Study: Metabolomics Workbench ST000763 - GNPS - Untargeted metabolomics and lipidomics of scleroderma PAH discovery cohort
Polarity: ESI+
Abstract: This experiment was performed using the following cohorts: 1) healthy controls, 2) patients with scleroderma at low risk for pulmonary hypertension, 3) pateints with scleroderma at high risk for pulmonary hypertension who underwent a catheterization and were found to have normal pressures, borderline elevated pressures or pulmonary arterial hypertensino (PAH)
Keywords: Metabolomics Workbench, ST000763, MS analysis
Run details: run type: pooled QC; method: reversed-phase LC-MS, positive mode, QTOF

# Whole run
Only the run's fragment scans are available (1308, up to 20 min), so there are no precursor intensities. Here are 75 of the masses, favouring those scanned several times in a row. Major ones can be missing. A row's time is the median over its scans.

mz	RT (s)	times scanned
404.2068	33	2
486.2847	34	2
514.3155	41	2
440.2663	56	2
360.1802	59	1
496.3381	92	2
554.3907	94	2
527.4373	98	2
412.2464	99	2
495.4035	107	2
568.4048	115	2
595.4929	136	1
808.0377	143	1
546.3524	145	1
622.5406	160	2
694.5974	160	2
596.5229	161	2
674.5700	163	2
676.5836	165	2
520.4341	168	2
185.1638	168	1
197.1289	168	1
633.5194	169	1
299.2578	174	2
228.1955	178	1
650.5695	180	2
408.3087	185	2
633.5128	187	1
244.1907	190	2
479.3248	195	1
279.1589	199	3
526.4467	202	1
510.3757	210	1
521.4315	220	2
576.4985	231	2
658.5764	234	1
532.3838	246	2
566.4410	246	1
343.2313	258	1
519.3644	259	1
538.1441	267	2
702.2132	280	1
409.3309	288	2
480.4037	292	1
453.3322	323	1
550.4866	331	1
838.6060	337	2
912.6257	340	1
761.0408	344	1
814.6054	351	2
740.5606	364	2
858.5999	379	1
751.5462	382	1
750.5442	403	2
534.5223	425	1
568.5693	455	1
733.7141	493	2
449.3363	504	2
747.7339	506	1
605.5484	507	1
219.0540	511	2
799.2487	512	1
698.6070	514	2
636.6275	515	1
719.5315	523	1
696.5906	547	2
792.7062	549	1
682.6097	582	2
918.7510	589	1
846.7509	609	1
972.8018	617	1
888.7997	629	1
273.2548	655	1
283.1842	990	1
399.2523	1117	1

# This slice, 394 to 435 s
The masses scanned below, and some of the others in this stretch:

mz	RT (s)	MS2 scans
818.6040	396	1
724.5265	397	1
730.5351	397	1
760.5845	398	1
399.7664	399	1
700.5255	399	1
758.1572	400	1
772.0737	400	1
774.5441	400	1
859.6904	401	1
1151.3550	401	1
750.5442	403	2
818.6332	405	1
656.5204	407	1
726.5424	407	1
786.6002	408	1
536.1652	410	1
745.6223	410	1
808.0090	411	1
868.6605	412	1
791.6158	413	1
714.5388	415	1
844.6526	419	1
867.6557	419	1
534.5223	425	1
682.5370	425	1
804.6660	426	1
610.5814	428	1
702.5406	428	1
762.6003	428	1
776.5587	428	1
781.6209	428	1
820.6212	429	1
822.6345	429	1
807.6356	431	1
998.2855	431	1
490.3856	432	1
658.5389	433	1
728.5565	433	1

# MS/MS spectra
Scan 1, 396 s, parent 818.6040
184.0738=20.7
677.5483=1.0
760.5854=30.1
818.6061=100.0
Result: Ion formula probably C48H85NO7P+. A better scan would help confirm this.

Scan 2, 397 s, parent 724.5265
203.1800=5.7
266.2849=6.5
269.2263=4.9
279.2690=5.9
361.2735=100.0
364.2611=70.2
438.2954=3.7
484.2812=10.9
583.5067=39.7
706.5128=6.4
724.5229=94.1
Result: [M+H]+ of PE O-36:5, C41H74NO7P; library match, given at the level the spectrum supports. Compound class: ether phosphatidylethanolamine.
Fragment ions:
  203.1800 C15H23+
  266.2849 C18H36N+
  269.2263 C20H29+
  279.2690 C19H35O+
  361.2735 C23H37O3+
  364.2611 C18H39NO4P+
  484.2812 C25H43NO6P+
  583.5067 C39H67O3+
  724.5229 C41H75NO7P+ precursor

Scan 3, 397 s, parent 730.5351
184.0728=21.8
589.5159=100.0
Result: Ion formula probably C40H77NO8P+. A better scan would help confirm this.

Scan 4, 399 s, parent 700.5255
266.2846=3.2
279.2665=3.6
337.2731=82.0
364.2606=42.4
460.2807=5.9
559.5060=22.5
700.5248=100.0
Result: Tentatively the lipid PE O-34:3 (C39H74NO7P, [M+H]+). (p = 0.58).
Fragment ions:
  337.2731 C21H37O3+
  364.2606 C18H39NO4P+
  460.2807 C23H43NO6P+
  559.5060 C37H67O3+
  700.5248 C39H75NO7P+ precursor

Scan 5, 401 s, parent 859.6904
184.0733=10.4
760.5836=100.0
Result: Ion C48H96N2O8P+, likely [M+NH4]+ of C48H92NO8P; structure open. (p = 0.73).
Fragment ions:
  184.0733 C5H15NO4P+
  760.5836 C42H83NO8P+ (C6H13N lost)

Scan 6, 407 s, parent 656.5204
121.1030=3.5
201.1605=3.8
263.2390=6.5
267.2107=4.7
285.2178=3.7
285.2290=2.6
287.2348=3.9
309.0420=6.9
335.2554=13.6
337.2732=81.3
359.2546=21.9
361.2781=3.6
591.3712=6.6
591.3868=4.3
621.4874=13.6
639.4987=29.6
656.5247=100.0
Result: Ion formula probably C41H70NO5+. A better scan would help confirm this. (p = 0.83).
Fragment ions:
  267.2107 C20H27+
  337.2732 C21H37O3+
  621.4874 C41H65O4+ (H2O + NH3 lost)
  639.4987 C41H67O5+ (NH3 lost)
  656.5247 C41H70NO5+ precursor

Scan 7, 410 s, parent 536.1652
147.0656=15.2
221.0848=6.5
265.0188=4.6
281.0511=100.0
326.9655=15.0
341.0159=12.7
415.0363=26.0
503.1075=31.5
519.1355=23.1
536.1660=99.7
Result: Likely siloxane background ion. (p = 0.95)

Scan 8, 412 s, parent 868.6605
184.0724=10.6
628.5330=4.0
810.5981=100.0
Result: Ion formula probably C49H92N2O8P+.

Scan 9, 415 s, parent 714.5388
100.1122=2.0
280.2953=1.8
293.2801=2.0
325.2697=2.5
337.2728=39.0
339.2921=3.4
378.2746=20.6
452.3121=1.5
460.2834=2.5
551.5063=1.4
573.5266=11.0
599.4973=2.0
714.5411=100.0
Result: Ion formula C40H77NO7P+; adduct and structure open. (p = 0.99). Class: Glycerophospholipids.
Fragment ions:
  100.1122 C6H14N+
  337.2728 C21H37O3+
  378.2746 C23H38O4+•
  460.2834 C23H43NO6P+
  573.5266 C38H69O3+
  714.5411 C40H77NO7P+ precursor

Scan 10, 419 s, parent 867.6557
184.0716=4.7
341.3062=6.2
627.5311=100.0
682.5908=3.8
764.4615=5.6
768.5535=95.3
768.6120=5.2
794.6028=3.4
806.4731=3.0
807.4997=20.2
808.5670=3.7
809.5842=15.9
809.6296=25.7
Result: Ion formula probably C49H92N2O8P+. A better scan would help confirm this. (p = 0.79).
Fragment ions:
  341.3062 C21H41O3+
  768.5535 C43H79NO8P+ (C6H13N lost)
  809.5842 C45H82N2O8P+ (C4H10 lost)
  809.6296 C47H88NO7P+•

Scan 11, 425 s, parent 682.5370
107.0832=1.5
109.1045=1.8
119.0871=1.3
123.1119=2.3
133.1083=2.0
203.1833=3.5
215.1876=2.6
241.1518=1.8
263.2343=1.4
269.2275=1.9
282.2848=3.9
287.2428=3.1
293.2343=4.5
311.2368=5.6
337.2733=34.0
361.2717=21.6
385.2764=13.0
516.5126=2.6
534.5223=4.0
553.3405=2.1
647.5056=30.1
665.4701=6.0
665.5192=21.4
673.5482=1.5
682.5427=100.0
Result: [M+NH4]+ of DG 40:8, C43H68O5 (rule-based lipid annotation). Only the total of carbons and double bonds is known.
Fragment ions:
  269.2275 C20H29+
  293.2343 C15H33O5+
  311.2368 C22H31O+
  337.2733 C21H37O3+
  385.2764 C25H37O3+
  516.5126 C35H66NO+
  534.5223 C35H68NO2+
  647.5056 C43H67O4+ (H2O + NH3 lost)
  682.5427 C43H72NO5+ precursor

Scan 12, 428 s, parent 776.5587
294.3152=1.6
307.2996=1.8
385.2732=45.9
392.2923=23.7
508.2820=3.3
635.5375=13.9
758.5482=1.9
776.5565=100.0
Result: Tentatively the lipid PE O-40:7 (C45H78NO7P, [M+H]+). (p = 0.51).
Fragment ions:
  392.2923 C20H43NO4P+
  508.2820 C27H43NO6P+
  758.5482 C45H77NO6P+ (H2O lost)
  776.5565 C45H79NO7P+ precursor

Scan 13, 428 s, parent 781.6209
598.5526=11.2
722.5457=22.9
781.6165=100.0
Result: Ion C43H87N2NaO6P+, likely [M+Na]+ of C43H87N2O6P; structure open. (p = 0.96). Class: Sphingolipids.
Fragment ions:
  598.5526 C38H73NNaO2+
  722.5457 C40H78NNaO6P+ (C3H9N lost)
  781.6165 C43H87N2NaO6P+ precursor

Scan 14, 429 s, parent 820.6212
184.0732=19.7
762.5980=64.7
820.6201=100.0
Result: Ion formula probably C48H87NO7P+. A better scan would help confirm this.

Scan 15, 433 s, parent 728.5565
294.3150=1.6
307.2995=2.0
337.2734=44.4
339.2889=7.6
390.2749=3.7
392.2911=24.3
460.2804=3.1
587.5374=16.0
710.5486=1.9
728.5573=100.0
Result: Tentatively the lipid PE O-36:3 (C41H78NO7P, [M+H]+). (p = 0.52).
Fragment ions:
  307.2995 C21H39O+
  337.2734 C21H37O3+
  339.2889 C21H39O3+
  390.2749 C20H41NO4P+
  392.2911 C20H43NO4P+
  460.2804 C23H43NO6P+
  587.5374 C39H71O3+
  710.5486 C41H77NO6P+ (H2O lost)
  728.5573 C41H79NO7P+ precursor

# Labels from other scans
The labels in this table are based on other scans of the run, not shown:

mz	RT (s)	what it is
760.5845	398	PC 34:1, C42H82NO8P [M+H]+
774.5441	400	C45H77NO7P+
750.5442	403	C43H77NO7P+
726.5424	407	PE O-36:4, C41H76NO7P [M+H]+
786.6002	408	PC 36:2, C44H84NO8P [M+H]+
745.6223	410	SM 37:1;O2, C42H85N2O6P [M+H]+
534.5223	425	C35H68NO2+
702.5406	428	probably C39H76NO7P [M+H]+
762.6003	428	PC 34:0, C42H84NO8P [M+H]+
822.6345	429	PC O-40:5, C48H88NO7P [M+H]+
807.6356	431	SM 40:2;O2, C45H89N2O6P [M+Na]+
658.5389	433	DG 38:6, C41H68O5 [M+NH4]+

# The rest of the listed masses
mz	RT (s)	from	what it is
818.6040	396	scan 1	tentatively C48H85NO7P+
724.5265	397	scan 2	putatively PE O-36:5, C41H74NO7P [M+H]+
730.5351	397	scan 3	tentatively C40H77NO8P+
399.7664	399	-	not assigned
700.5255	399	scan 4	tentatively PE O-34:3, C39H74NO7P [M+H]+
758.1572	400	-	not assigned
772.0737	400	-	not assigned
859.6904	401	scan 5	probably C48H92NO8P [M+NH4]+
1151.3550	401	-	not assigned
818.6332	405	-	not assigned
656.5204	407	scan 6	tentatively C41H70NO5+
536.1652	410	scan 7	probably a siloxane background ion
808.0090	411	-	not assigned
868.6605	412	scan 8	perhaps an isotope peak of C49H92N2O8P+
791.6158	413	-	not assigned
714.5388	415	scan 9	C40H77NO7P+
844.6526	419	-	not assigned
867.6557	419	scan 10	tentatively C49H92N2O8P+
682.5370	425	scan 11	DG 40:8, C43H68O5 [M+NH4]+
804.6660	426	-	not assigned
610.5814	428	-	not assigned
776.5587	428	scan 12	tentatively PE O-40:7, C45H78NO7P [M+H]+
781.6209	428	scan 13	probably C43H87N2O6P [M+Na]+
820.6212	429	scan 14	tentatively C48H87NO7P+
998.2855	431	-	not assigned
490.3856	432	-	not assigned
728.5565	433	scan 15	tentatively PE O-36:3, C41H78NO7P [M+H]+